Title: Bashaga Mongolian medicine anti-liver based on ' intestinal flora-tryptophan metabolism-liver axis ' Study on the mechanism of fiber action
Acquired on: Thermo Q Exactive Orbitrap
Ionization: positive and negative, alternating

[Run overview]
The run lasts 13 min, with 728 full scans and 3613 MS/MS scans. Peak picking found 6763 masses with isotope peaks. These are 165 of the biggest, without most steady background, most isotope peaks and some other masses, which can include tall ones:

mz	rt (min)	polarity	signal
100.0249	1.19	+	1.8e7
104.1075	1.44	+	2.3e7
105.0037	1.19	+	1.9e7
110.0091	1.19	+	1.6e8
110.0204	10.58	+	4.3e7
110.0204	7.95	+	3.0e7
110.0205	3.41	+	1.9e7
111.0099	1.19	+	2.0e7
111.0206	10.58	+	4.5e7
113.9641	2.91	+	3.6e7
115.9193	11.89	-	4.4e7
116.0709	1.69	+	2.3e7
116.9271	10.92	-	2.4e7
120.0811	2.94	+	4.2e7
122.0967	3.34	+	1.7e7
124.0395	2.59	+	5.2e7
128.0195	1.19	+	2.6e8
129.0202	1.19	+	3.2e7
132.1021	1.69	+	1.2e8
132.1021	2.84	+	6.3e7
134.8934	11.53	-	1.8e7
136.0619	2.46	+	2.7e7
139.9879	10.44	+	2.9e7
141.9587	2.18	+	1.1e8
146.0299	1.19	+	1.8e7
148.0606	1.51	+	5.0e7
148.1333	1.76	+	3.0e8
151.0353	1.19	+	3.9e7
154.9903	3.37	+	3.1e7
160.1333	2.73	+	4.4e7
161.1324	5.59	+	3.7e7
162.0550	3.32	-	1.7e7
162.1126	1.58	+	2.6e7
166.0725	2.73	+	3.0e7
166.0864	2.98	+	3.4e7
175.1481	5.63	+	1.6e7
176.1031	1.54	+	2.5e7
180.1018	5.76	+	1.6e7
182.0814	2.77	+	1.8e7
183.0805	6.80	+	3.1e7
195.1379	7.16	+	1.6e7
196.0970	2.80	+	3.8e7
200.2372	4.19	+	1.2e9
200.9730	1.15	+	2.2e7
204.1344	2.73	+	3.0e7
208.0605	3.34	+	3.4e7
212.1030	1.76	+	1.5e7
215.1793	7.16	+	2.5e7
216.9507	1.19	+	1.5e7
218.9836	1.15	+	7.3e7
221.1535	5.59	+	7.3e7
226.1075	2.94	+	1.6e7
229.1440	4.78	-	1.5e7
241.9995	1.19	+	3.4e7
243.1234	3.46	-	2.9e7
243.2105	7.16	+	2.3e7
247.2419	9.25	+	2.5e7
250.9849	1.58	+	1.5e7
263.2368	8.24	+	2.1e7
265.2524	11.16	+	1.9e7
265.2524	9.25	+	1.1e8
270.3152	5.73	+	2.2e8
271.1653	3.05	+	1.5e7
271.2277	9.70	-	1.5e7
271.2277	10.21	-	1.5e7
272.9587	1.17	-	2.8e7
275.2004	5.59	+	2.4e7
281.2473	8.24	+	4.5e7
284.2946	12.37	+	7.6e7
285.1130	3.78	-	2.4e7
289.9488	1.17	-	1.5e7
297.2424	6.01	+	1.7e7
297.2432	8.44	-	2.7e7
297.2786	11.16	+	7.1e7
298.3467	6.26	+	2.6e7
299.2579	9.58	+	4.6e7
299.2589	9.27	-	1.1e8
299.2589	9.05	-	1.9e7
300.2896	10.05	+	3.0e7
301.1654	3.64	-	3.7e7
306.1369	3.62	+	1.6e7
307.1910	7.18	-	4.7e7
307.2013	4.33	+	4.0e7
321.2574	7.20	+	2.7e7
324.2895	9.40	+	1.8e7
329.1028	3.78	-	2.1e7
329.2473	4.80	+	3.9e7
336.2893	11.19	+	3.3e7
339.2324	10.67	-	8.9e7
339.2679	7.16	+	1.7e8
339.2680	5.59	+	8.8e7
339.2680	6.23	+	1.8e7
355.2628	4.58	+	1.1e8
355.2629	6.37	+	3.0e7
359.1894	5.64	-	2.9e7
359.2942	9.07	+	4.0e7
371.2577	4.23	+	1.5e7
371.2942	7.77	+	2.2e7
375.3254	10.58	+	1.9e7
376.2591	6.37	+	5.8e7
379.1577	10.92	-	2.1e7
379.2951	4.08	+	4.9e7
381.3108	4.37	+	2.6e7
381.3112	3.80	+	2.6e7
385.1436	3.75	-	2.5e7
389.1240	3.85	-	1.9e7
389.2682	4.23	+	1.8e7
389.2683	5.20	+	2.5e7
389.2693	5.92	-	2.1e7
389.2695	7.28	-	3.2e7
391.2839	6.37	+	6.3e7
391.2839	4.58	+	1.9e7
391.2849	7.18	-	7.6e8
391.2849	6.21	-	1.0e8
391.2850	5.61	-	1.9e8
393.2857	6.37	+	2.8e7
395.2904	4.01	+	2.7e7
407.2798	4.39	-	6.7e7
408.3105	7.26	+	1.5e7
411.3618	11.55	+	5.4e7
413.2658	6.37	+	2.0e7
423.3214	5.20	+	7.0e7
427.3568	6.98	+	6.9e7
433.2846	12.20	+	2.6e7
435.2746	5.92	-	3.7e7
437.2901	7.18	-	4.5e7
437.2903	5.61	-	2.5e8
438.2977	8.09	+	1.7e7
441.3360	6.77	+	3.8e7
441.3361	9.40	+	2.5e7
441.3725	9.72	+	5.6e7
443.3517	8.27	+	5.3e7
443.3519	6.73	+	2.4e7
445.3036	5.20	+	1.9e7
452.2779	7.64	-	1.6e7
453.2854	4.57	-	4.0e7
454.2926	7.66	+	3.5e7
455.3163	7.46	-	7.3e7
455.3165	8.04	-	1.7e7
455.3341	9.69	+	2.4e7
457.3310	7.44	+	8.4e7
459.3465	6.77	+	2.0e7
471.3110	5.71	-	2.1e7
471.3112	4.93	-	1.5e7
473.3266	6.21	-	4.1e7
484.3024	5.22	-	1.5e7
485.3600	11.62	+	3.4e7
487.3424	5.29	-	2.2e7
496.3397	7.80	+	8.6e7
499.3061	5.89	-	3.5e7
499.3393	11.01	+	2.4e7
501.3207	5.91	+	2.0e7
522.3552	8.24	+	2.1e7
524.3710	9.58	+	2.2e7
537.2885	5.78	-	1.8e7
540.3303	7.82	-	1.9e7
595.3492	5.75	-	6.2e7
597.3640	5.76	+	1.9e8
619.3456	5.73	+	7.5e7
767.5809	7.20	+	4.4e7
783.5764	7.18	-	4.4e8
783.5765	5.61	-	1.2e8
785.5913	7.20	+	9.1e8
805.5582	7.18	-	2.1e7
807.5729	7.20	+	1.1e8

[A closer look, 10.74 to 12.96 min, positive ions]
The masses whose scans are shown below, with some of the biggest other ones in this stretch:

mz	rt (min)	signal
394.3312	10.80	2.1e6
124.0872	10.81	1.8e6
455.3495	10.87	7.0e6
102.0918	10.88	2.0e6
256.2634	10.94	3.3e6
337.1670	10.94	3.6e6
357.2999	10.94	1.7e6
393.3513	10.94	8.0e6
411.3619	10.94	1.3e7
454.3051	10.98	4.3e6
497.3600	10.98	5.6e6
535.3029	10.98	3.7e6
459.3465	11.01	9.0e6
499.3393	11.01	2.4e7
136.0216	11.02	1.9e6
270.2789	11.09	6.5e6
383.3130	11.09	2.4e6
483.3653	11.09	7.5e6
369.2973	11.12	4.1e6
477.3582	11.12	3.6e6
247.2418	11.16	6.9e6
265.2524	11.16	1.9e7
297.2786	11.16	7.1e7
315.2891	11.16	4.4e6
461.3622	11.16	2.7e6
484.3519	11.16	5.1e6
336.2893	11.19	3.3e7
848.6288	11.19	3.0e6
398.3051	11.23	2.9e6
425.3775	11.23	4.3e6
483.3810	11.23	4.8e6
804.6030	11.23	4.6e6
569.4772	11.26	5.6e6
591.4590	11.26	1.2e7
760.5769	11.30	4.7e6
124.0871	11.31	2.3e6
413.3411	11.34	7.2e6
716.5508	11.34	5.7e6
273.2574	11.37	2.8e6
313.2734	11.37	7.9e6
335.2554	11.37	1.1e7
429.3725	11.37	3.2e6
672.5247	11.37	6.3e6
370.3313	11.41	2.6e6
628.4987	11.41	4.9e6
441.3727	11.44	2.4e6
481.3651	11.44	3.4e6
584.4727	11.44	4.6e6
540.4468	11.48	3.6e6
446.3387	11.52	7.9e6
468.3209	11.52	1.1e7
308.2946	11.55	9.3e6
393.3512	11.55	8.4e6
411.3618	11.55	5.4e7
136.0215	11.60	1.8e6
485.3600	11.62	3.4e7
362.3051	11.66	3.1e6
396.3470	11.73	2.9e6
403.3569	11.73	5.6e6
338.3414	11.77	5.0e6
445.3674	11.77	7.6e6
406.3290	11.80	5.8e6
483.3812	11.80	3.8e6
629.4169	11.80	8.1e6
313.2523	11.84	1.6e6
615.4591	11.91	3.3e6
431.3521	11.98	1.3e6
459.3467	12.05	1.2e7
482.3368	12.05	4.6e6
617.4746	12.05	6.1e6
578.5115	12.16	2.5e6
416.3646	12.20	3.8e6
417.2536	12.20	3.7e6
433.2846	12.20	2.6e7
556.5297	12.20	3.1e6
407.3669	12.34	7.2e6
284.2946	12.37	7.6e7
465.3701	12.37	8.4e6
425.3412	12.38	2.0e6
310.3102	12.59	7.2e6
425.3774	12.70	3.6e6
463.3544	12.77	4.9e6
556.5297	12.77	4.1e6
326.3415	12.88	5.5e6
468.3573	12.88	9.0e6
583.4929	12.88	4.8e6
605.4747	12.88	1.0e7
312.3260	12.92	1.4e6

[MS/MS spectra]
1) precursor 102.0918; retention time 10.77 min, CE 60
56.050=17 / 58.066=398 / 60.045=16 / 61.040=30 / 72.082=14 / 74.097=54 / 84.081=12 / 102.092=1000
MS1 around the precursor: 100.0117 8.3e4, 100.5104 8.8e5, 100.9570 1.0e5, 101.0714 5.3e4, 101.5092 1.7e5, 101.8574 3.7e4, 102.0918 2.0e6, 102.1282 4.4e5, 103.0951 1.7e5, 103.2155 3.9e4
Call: Ion formula C5H12NO+; adduct and structure open.
Fragment ions:
  102.092 = C5H12NO+ (precursor)
  74.097 = C4H12N+
  60.045 = C2H6NO+
  58.066 = C3H8N+
  56.050 = C3H6N+

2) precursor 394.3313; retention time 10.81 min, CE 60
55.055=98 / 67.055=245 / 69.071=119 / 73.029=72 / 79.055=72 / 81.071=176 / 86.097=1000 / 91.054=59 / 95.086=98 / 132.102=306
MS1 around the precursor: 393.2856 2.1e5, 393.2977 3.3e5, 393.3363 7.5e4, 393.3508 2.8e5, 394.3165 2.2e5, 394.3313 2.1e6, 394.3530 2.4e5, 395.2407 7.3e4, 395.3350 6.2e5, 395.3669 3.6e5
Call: Tentative composition C24H44NO3+. This ion alone may not settle the call.
Fragment ions:
  132.102 = C6H14NO2+
  95.086 = C7H11+
  91.054 = C7H7+
  86.097 = C5H12N+
  81.071 = C6H9+
  79.055 = C6H7+
  73.029 = C3H5O2+
  69.071 = C5H9+
  67.055 = C5H7+
  55.055 = C4H7+

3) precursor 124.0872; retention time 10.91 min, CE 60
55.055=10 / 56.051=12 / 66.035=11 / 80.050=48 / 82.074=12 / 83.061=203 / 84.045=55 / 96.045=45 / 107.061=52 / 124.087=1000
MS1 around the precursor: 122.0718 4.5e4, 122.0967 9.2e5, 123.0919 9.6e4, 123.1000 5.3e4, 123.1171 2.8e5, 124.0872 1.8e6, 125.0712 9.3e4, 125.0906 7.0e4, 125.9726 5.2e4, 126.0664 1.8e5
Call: Ion formula C6H10N3+; adduct and structure open. Class: Diazines.
Fragment ions:
  124.087 = C6H10N3+ (precursor)
  107.061 = C6H7N2+
  83.061 = C4H7N2+
  80.050 = C5H6N+
  66.035 = C4H4N+
  56.051 = C3H6N+
  55.055 = C4H7+

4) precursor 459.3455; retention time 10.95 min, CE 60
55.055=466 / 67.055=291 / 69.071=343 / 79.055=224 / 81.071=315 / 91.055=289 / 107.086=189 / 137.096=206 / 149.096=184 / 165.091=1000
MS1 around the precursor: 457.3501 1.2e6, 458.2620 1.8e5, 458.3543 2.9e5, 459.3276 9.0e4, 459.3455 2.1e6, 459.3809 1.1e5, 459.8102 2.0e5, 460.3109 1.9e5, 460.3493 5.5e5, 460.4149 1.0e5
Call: Ion formula C29H47O4+; adduct and structure open.
Fragment ions:
  165.091 = C10H13O2+
  149.096 = C10H13O+
  137.096 = C9H13O+
  107.086 = C8H11+
  91.055 = C7H7+
  81.071 = C6H9+
  79.055 = C6H7+
  69.071 = C5H9+
  67.055 = C5H7+
  55.055 = C4H7+

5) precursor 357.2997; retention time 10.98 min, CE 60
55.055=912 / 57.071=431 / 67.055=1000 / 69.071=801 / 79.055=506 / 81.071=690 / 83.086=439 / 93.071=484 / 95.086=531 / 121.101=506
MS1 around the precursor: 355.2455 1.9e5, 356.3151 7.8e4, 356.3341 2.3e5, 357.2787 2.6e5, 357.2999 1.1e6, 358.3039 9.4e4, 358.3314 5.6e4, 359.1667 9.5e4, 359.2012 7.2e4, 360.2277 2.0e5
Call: Lipid MG 18:1 (C21H40O4, [M+H]+); chains and positions are not fixed.
Fragment ions:
  121.101 = C9H13+
  95.086 = C7H11+
  93.071 = C7H9+
  83.086 = C6H11+
  81.071 = C6H9+
  79.055 = C6H7+
  69.071 = C5H9+
  67.055 = C5H7+
  57.071 = C4H9+
  55.055 = C4H7+

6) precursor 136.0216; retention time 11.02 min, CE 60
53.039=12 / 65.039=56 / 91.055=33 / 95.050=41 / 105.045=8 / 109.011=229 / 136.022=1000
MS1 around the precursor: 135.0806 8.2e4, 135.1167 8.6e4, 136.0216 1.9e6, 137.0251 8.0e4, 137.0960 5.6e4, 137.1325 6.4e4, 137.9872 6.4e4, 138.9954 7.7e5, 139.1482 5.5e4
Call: Ion formula C7H6NS+; adduct and structure open. Class: Benzothiazoles.
Fragment ions:
  136.022 = C7H6NS+ (precursor)
  109.011 = C6H5S+
  65.039 = C5H5+

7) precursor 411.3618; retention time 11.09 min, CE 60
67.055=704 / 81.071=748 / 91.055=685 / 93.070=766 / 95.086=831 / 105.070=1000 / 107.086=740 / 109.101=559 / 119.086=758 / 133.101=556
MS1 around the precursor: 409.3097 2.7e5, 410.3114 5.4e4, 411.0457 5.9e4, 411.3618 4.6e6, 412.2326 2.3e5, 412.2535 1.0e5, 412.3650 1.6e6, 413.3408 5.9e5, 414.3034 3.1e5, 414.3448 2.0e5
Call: Ion formula C29H47O+; adduct and structure open.
Fragment ions:
  133.101 = C10H13+
  119.086 = C9H11+
  109.101 = C8H13+
  107.086 = C8H11+
  105.070 = C8H9+
  95.086 = C7H11+
  93.070 = C7H9+
  91.055 = C7H7+
  81.071 = C6H9+
  67.055 = C5H7+

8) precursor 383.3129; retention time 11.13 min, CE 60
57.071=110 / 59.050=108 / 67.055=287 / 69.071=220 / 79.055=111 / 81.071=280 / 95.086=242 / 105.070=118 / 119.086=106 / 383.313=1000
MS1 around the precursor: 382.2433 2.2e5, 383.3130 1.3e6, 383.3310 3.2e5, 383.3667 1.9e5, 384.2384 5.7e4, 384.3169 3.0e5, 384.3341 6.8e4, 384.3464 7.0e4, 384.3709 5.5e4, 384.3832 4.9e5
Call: Small ions: 119.086 C9H11+, 105.070 C8H9+, 95.086 C7H11+, 81.071 C6H9+, 79.055 C6H7+, 69.071 C5H9+.

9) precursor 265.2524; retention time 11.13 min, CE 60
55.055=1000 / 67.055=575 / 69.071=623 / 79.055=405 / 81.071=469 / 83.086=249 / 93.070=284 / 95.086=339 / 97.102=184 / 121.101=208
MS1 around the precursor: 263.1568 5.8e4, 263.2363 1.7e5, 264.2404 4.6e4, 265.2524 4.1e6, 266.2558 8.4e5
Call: Ion formula C18H33O+; adduct and structure open.
Fragment ions:
  121.101 = C9H13+
  97.102 = C7H13+
  95.086 = C7H11+
  93.070 = C7H9+
  83.086 = C6H11+
  81.071 = C6H9+
  79.055 = C6H7+
  69.071 = C5H9+
  67.055 = C5H7+
  55.055 = C4H7+

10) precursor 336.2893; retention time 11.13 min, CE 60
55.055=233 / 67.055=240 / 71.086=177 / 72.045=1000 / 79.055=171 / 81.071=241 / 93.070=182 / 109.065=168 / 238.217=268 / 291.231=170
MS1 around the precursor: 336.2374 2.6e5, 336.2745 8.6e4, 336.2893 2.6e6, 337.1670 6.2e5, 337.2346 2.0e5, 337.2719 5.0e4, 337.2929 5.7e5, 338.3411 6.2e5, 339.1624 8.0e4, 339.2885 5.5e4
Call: Ion formula C21H38NO2+; adduct and structure open.
Fragment ions:
  238.217 = C15H28NO+
  109.065 = C7H9O+
  93.070 = C7H9+
  81.071 = C6H9+
  79.055 = C6H7+
  72.045 = C3H6NO+
  71.086 = C5H11+
  67.055 = C5H7+
  55.055 = C4H7+

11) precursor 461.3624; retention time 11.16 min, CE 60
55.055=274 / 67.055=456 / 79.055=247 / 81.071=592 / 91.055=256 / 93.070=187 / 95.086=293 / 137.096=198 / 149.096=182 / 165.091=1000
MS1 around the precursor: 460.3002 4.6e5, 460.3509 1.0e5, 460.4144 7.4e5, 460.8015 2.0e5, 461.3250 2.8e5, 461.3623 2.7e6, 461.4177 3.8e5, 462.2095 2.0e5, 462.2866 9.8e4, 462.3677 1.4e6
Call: Ion formula C29H49O4+; adduct and structure open. Class: Prenol lipids.
Fragment ions:
  165.091 = C10H13O2+
  149.096 = C10H13O+
  137.096 = C9H13O+
  95.086 = C7H11+
  93.070 = C7H9+
  91.055 = C7H7+
  81.071 = C6H9+
  79.055 = C6H7+
  67.055 = C5H7+
  55.055 = C4H7+

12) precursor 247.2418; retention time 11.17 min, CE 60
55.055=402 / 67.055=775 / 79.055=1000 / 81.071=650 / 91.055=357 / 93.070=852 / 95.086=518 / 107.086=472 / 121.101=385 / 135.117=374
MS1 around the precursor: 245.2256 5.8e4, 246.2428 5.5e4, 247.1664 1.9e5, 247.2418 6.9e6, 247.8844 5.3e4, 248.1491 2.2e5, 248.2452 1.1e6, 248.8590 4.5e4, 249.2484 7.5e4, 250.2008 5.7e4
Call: Ion formula C18H31+; adduct and structure open.
Chance of each structure:
  octadeca-3,6,9,12-tetraene, CCC=CCC=CCC=CCC=CCCCCC as [M+H]+, p=19%
  octadeca-7,9,12-trien-6-ol, CCCCCC=CCC=CC=CC(O)CCCCC as [M+H-H2O]+, p=7%
  other, p=74%
Fragment ions:
  135.117 = C10H15+
  121.101 = C9H13+
  107.086 = C8H11+
  95.086 = C7H11+
  93.070 = C7H9+
  91.055 = C7H7+
  81.071 = C6H9+
  79.055 = C6H7+
  67.055 = C5H7+
  55.055 = C4H7+

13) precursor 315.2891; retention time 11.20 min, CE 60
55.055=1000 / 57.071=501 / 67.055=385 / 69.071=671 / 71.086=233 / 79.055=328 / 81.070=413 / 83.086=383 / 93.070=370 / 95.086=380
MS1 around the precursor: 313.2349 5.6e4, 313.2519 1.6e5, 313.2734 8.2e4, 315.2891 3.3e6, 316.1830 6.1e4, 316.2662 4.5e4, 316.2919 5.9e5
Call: C19H39O3+; most likely C19H38O3 as [M+H]+. No structure assigned. Class: Fatty Acyls.
Chance of each structure for C19H38O3 [M+H]+:
  methyl (9R)-9-hydroxyoctadecanoate, CCCCCCCCCC(O)CCCCCCCC(=O)OC, p=5%
  methyl 11-hydroxyoctadecanoate, CCCCCCCC(O)CCCCCCCCCC(=O)OC, p=4%
  methyl 10-hydroxyoctadecanoate, CCCCCCCCC(O)CCCCCCCCC(=O)OC, p=4%
  methyl 8-hydroxyoctadecanoate, CCCCCCCCCCC(O)CCCCCCC(=O)OC, p=4%
  other, p=83%
Fragment ions:
  95.086 = C7H11+
  93.070 = C7H9+
  83.086 = C6H11+
  81.070 = C6H9+
  79.055 = C6H7+
  71.086 = C5H11+
  69.071 = C5H9+
  67.055 = C5H7+
  57.071 = C4H9+
  55.055 = C4H7+

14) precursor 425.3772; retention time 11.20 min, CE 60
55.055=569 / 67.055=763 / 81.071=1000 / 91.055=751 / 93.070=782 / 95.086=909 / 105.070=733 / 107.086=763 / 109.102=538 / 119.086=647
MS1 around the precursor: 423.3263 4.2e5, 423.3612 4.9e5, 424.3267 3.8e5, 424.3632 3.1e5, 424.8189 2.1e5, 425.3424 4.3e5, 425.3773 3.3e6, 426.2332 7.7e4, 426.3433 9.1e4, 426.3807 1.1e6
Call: Ion formula C30H49O+; adduct and structure open.
Fragment ions:
  119.086 = C9H11+
  109.102 = C8H13+
  107.086 = C8H11+
  105.070 = C8H9+
  95.086 = C7H11+
  93.070 = C7H9+
  91.055 = C7H7+
  81.071 = C6H9+
  67.055 = C5H7+
  55.055 = C4H7+

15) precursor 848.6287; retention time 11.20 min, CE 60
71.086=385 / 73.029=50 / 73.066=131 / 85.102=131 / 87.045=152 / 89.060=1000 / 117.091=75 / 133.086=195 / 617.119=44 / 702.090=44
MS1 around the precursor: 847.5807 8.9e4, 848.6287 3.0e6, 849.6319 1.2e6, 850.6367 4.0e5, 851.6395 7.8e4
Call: C42H90NO15+; most likely C42H86O15 as [M+NH4]+. No structure assigned. Class: Organooxygen compounds.
Fragment ions:
  133.086 = C6H13O3+
  117.091 = C6H13O2+
  89.060 = C4H9O2+
  87.045 = C4H7O2+
  85.102 = C6H13+
  73.066 = C4H9O+
  73.029 = C3H5O2+
  71.086 = C5H11+

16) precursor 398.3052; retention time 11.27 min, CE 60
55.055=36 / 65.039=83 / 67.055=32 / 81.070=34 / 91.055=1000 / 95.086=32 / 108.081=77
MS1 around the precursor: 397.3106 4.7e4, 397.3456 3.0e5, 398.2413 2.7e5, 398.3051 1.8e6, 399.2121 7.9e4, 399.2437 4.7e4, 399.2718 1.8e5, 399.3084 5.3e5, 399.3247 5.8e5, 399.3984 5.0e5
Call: Ion formula C26H40NO2+; adduct and structure open. Class: Fatty Acyls.
Fragment ions:
  108.081 = C7H10N+
  91.055 = C7H7+
  65.039 = C5H5+

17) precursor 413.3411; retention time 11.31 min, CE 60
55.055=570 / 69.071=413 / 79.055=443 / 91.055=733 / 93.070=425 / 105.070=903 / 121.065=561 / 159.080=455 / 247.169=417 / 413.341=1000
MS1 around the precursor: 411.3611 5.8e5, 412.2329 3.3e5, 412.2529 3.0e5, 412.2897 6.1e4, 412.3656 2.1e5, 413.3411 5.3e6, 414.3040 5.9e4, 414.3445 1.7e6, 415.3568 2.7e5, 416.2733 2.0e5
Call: Ion formula C28H45O2+; adduct and structure open.
Fragment ions:
  413.341 = C28H45O2+ (precursor)
  159.080 = C11H11O+
  121.065 = C8H9O+
  105.070 = C8H9+
  93.070 = C7H9+
  91.055 = C7H7+
  79.055 = C6H7+
  69.071 = C5H9+
  55.055 = C4H7+

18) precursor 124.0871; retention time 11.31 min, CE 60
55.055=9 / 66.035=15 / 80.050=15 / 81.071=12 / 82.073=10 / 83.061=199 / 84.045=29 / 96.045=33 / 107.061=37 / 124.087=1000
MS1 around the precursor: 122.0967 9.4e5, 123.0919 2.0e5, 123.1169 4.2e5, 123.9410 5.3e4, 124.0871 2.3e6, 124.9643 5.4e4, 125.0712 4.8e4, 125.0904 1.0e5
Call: Ion formula C6H10N3+; adduct and structure open. Class: Diazines.
Fragment ions:
  124.087 = C6H10N3+ (precursor)
  107.061 = C6H7N2+
  83.061 = C4H7N2+
  80.050 = C5H6N+
  66.035 = C4H4N+
  55.055 = C4H7+

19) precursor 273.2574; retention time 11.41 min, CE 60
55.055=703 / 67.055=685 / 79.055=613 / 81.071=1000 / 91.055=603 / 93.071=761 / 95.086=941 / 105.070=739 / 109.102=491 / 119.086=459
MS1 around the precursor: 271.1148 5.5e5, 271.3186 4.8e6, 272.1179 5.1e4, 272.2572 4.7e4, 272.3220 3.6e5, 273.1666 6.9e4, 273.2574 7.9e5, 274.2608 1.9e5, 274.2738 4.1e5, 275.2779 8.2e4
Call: Ion formula C20H33+; adduct and structure open.
Fragment ions:
  119.086 = C9H11+
  109.102 = C8H13+
  105.070 = C8H9+
  95.086 = C7H11+
  93.071 = C7H9+
  91.055 = C7H7+
  81.071 = C6H9+
  79.055 = C6H7+
  67.055 = C5H7+
  55.055 = C4H7+

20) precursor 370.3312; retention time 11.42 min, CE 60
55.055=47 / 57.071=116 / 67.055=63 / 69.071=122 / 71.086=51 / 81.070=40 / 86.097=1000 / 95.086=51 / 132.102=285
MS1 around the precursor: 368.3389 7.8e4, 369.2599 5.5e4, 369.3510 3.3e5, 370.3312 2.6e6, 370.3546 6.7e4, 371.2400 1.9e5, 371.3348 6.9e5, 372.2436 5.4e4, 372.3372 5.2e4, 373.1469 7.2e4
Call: C22H44NO3+; most likely C22H43NO3 as [M+H]+. No structure assigned.
Chance of each structure for C22H43NO3 [M+H]+:
  Leu-C16:0, CCCCCCCCCCCCCCCC(=O)NC(CC(C)C)C(=O)O, p=18%
  N-Palmitoyl isoleucine, CCCCCCCCCCCCCCCC(=O)NC(C(=O)O)C(C)CC, p=17%
  2-(hexadecanoylamino)hexanoic acid, CCCCCCCCCCCCCCCC(=O)NC(CCCC)C(=O)O, p=4%
  other, p=61%
Fragment ions:
  132.102 = C6H14NO2+
  95.086 = C7H11+
  86.097 = C5H12N+
  71.086 = C5H11+
  69.071 = C5H9+
  67.055 = C5H7+
  57.071 = C4H9+
  55.055 = C4H7+

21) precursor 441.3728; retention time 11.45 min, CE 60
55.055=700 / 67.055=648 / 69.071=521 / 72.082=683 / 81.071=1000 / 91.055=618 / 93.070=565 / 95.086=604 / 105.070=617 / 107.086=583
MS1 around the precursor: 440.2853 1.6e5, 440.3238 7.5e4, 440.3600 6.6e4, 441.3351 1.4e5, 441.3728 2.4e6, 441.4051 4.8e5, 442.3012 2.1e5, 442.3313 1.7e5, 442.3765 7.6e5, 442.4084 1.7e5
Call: C30H49O2+; most likely C30H48O2 as [M+H]+. No structure assigned. Class: Prenol lipids.
Chance of each structure for C30H48O2 [M+H]+:
  Soyaspongenol C, CC1(C)C=CC2(C)CCC3(C)C(=CCC4C5(C)CCC(O)C(C)(CO)C5CCC43C)C2C1, p=8%
  betulone, C=C(C)C1CCC2(CO)CCC3(C)C(CCC4C5(C)CCC(=O)C(C)(C)C5CCC43C)C12, p=8%
  allobetulone, CC1(C)CCC23CCC4(C)C(CCC5C6(C)CCC(=O)C(C)(C)C6CCC54C)C2C1OC3, p=6%
  other, p=78%
Fragment ions:
  107.086 = C8H11+
  105.070 = C8H9+
  95.086 = C7H11+
  93.070 = C7H9+
  91.055 = C7H7+
  81.071 = C6H9+
  69.071 = C5H9+
  67.055 = C5H7+
  55.055 = C4H7+

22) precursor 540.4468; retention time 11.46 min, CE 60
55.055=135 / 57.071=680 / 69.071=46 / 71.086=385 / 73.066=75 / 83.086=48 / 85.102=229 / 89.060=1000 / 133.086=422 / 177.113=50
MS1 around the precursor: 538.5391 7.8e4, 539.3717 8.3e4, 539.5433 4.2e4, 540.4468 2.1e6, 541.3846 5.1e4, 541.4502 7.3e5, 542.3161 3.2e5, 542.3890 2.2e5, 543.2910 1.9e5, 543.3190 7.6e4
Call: C28H62NO8+; most likely C28H58O8 as [M+NH4]+. No structure assigned. Class: Organooxygen compounds.
Chance of each structure for C28H58O8 [M+NH4]+:
  CCCCCCCCCCCCCCOCCOCCOCCOCCOCCOCCOCCO, p=48%
  other, p=52%
Fragment ions:
  85.102 = C6H13+
  83.086 = C6H11+
  73.066 = C4H9O+
  71.086 = C5H11+
  69.071 = C5H9+
  57.071 = C4H9+
  55.055 = C4H7+

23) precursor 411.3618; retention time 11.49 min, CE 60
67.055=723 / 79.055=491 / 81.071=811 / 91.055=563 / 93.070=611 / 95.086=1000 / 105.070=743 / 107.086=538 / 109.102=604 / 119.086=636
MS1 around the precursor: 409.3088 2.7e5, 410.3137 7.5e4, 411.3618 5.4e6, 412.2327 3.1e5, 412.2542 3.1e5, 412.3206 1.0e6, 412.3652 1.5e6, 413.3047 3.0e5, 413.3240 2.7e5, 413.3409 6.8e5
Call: Ion formula C29H47O+; adduct and structure open.
Fragment ions:
  119.086 = C9H11+
  109.102 = C8H13+
  107.086 = C8H11+
  105.070 = C8H9+
  95.086 = C7H11+
  93.070 = C7H9+
  91.055 = C7H7+
  81.071 = C6H9+
  79.055 = C6H7+
  67.055 = C5H7+

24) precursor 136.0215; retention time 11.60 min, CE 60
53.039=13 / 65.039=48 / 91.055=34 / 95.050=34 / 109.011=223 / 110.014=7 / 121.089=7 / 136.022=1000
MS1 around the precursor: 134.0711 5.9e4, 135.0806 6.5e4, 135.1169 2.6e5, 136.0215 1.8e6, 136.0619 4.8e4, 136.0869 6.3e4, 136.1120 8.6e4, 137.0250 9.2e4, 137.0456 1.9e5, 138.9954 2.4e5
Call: Ion formula C7H6NS+; adduct and structure open. Class: Benzothiazoles.
Fragment ions:
  136.022 = C7H6NS+ (precursor)
  109.011 = C6H5S+
  65.039 = C5H5+

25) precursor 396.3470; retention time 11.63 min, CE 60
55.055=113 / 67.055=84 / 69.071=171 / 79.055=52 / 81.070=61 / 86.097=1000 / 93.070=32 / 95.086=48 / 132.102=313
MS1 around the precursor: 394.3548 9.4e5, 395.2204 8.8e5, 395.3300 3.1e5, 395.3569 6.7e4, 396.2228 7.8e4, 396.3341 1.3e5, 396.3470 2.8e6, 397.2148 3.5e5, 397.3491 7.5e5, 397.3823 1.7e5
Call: C24H46NO3+; most likely C24H45NO3 as [M+H]+. No structure assigned.
Fragment ions:
  132.102 = C6H14NO2+
  95.086 = C7H11+
  86.097 = C5H12N+
  81.070 = C6H9+
  79.055 = C6H7+
  69.071 = C5H9+
  67.055 = C5H7+
  55.055 = C4H7+

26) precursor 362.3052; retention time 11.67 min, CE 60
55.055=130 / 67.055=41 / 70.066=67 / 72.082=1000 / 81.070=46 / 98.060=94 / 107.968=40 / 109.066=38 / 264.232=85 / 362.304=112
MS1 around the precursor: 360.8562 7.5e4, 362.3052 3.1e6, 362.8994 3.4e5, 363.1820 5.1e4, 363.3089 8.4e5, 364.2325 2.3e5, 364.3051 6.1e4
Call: Ion formula C23H40NO2+; adduct and structure open.
Fragment ions:
  362.304 = C23H40NO2+ (precursor)
  98.060 = C5H8NO+
  81.070 = C6H9+
  72.082 = C4H10N+
  70.066 = C4H8N+
  67.055 = C5H7+
  55.055 = C4H7+

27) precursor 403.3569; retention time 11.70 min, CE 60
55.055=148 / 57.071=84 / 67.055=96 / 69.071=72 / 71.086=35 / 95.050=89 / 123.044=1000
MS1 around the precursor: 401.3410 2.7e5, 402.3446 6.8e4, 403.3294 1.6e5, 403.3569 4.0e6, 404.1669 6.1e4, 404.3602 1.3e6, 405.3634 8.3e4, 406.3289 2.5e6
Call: Ion formula C27H47O2+; adduct and structure open.
Chance of each structure for C27H46O2 [M+H]+:
  2-henicos-1-enylbenzene-1,3-diol, CCCCCCCCCCCCCCCCCCCC=Cc1c(O)cccc1O, p=14%
  CCCCCCCCCCCCCCCCCCCCCC1=CC(=O)C=CC1=O (in silico), p=5%
  other, p=81%
Fragment ions:
  123.044 = C7H7O2+
  95.050 = C6H7O+
  69.071 = C5H9+
  67.055 = C5H7+
  57.071 = C4H9+
  55.055 = C4H7+

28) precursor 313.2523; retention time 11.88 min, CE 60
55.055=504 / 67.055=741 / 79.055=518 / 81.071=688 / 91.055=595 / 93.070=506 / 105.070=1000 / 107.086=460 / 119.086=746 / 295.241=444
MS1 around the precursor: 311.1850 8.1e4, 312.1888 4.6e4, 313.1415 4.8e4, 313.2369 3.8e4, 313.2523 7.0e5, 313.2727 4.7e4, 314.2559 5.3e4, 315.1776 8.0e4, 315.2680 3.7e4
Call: Ion formula C22H33O+; adduct and structure open.
Fragment ions:
  119.086 = C9H11+
  107.086 = C8H11+
  105.070 = C8H9+
  93.070 = C7H9+
  91.055 = C7H7+
  81.071 = C6H9+
  79.055 = C6H7+
  67.055 = C5H7+
  55.055 = C4H7+

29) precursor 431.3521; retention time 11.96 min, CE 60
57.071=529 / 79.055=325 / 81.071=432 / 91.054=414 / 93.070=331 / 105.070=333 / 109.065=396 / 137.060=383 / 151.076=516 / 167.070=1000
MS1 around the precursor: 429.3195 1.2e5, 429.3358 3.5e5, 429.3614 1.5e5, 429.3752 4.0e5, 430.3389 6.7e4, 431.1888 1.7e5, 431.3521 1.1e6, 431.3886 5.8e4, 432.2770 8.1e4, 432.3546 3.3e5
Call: Ion formula C28H47O3+; adduct and structure open.
Chance of each structure for C28H46O3 [M+H]+:
  CC(=CCC1=C(O)C(C)=C(C)C(=O)C1=O)CCCC(C)CCCC(C)CCCC(C)C, p=11%
  Cc1c(O)cc2c(c1C=O)OC(C)(CCCC(C)CCCC(C)CCCC(C)C)CC2, p=10%
  COC1=CC(=O)C(C)=C(CC=C(C)CCCC(C)CCCC(C)CCCC(C)C)C1=O (in silico), p=8%
  Cc1c(O)cc2c(c1C)OC(C)(CCCC(C)CCCC(C)CCCC(C)C)CC2=O, p=7%
  COC1=C(CC=C(C)CCCC(C)CCCC(C)CCCC(C)C)C(=O)C(C)=CC1=O, p=6%
  other, p=58%
Fragment ions:
  167.070 = C9H11O3+
  151.076 = C9H11O2+
  137.060 = C8H9O2+
  109.065 = C7H9O+
  105.070 = C8H9+
  93.070 = C7H9+
  91.054 = C7H7+
  81.071 = C6H9+
  79.055 = C6H7+
  57.071 = C4H9+

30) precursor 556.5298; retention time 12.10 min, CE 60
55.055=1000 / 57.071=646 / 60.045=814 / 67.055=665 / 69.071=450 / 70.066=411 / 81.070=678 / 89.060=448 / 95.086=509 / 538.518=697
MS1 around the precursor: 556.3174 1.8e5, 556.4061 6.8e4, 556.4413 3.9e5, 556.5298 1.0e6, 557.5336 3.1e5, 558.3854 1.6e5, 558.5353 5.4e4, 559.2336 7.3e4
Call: A weak lead: Cer 34:0;O3, C34H69NO4, [M+H]+.
Fragment ions:
  95.086 = C7H11+
  81.070 = C6H9+
  70.066 = C4H8N+
  69.071 = C5H9+
  67.055 = C5H7+
  60.045 = C2H6NO+
  57.071 = C4H9+
  55.055 = C4H7+

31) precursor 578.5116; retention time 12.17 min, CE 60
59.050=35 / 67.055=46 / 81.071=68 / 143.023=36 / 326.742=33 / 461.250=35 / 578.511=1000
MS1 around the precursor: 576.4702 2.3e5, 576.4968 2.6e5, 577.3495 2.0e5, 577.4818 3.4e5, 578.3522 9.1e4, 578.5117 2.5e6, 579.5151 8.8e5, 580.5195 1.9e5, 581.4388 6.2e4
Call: Elutes with scan 30, and together they fit one molecule, C34H69NO4, as [M+H]+ there and [M+Na]+ here. A weak lead: Cer 34:0;O3, C34H69NO4, [M+Na]+. This ion alone may not settle the call.
Fragment ions:
  578.511 = C34H69NNaO4+ (precursor)
  81.071 = C6H9+
  67.055 = C5H7+
  59.050 = C3H7O+

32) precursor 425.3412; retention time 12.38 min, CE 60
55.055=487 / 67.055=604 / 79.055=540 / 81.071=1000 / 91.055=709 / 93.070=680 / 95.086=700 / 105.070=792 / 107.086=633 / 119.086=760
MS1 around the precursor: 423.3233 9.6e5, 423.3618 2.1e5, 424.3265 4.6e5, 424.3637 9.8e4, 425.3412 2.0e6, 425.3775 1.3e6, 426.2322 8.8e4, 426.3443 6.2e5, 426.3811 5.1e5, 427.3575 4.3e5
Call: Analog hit: Trametenolic acid | CC(C)=CCCC(C(=O)O)C1CCC2(C)C3=C(CCC12C)C1(C)CCC(O)C(C)(C)C1CC3 | [M+H-H2O]+ | delta -14.0157 | -CH2. Ion formula C29H45O2+. The link is tentative.
Fragment ions:
  119.086 = C9H11+
  107.086 = C8H11+
  105.070 = C8H9+
  95.086 = C7H11+
  93.070 = C7H9+
  91.055 = C7H7+
  81.071 = C6H9+
  79.055 = C6H7+
  67.055 = C5H7+
  55.055 = C4H7+

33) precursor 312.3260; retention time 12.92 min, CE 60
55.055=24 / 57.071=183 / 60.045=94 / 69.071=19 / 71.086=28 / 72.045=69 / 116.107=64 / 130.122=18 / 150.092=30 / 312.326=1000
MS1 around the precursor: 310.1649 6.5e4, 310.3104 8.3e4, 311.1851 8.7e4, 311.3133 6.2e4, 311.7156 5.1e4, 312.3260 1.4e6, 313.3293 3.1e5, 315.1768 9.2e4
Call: C20H42NO+; most likely C20H41NO as [M+H]+. No structure assigned.
Fragment ions:
  312.326 = C20H42NO+ (precursor)
  116.107 = C6H14NO+
  72.045 = C3H6NO+
  71.086 = C5H11+
  69.071 = C5H9+
  60.045 = C2H6NO+
  57.071 = C4H9+
  55.055 = C4H7+

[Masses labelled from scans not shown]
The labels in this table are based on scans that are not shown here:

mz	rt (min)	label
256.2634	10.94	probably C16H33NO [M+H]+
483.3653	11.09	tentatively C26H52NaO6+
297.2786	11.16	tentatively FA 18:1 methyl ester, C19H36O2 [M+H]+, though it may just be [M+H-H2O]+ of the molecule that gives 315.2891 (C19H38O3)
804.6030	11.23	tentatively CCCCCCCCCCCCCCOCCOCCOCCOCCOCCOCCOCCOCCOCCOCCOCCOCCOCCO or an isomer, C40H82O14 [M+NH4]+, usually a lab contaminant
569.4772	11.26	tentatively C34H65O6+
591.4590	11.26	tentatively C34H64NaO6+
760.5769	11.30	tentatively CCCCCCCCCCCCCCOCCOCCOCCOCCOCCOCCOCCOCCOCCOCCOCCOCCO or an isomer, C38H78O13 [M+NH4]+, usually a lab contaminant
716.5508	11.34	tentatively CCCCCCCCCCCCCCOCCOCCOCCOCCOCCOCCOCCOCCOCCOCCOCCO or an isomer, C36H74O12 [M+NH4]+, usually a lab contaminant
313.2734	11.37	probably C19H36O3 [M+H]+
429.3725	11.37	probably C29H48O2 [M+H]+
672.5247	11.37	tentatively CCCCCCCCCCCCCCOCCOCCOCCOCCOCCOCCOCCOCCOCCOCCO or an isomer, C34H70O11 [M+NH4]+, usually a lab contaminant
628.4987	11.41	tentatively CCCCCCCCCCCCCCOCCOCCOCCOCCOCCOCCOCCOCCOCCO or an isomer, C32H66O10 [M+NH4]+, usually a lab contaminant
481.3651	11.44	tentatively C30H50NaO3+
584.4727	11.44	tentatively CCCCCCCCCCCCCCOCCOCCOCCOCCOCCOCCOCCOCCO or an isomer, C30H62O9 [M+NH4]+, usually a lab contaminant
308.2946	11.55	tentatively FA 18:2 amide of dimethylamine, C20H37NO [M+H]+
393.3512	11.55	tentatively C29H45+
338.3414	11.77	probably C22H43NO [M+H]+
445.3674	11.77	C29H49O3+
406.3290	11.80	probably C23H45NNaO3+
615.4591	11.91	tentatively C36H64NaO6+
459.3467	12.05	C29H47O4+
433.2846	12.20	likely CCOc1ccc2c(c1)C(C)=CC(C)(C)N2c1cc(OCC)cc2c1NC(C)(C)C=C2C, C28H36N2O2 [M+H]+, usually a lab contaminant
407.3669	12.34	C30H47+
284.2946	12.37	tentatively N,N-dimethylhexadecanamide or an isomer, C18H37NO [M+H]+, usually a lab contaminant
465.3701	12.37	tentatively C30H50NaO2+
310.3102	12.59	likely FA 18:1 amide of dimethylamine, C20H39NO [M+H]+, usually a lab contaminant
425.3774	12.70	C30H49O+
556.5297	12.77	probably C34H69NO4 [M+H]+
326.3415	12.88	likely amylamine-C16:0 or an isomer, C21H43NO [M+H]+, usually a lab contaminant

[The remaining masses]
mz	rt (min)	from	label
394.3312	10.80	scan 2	tentatively C24H44NO3+
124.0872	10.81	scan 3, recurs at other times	C6H10N3+ (perhaps background, or a peak's tail)
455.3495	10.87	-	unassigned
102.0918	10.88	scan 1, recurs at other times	C5H12NO+ (perhaps background, or a peak's tail)
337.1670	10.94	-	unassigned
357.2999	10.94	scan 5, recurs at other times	MG 18:1, C21H40O4 [M+H]+ (perhaps background, or a peak's tail)
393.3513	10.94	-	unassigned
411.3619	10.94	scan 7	C29H47O+
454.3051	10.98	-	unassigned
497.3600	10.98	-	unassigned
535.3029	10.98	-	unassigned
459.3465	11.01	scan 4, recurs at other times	C29H47O4+ (perhaps background, or a peak's tail)
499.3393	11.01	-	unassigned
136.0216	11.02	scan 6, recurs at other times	C7H6NS+ (perhaps background, or a peak's tail)
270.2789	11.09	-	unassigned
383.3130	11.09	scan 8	unassigned
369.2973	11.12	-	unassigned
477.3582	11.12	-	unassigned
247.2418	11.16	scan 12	C18H31+
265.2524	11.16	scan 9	C18H33O+
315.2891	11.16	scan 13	probably C19H38O3 [M+H]+
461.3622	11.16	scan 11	C29H49O4+
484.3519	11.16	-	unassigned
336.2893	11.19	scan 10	C21H38NO2+
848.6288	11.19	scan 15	probably C42H86O15 [M+NH4]+, in a PEG-type series, so probably a contaminant
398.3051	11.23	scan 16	C26H40NO2+
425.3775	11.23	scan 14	C30H49O+
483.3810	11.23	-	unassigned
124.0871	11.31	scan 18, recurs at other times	C6H10N3+ (perhaps background, or a peak's tail)
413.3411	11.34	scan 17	C28H45O2+
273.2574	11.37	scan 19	C20H33+
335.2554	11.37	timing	probably [M+Na]+ of the molecule that gives 313.2734 (C19H36O3)
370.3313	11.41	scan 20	probably C22H43NO3 [M+H]+
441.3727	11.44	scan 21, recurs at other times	probably C30H48O2 [M+H]+ (perhaps background, or a peak's tail)
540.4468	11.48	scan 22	probably C28H58O8 [M+NH4]+, in a PEG-type series, so probably a contaminant
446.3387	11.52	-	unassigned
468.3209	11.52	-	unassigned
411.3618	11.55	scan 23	C29H47O+
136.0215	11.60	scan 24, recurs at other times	C7H6NS+ (perhaps background, or a peak's tail)
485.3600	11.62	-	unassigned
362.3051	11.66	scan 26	C23H40NO2+
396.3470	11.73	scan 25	probably C24H45NO3 [M+H]+
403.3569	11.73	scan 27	C27H47O2+
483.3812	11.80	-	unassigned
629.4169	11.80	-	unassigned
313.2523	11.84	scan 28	C22H33O+
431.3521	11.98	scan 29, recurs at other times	C28H47O3+ (perhaps background, or a peak's tail)
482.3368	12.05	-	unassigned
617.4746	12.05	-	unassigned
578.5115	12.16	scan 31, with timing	probably [M+Na]+ of the molecule that gives 556.5297 (tentatively Cer 34:0;O3)
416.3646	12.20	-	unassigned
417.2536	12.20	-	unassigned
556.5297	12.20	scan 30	tentatively Cer 34:0;O3, C34H69NO4 [M+H]+
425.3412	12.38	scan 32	C29H45O2+
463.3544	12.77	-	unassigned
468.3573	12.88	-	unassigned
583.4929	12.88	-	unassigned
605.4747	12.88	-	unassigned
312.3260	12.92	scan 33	probably C20H41NO [M+H]+

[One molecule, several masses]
- At 11.37 min, 2 masses probably come from one molecule, C19H36O3: 313.2734 [M+H]+ and 335.2554 [M+Na]+.
- At 12.20 min, 2 masses probably come from one molecule, tentatively Cer 34:0;O3 (C34H69NO4): 556.5297 [M+H]+ and 578.5115 [M+Na]+.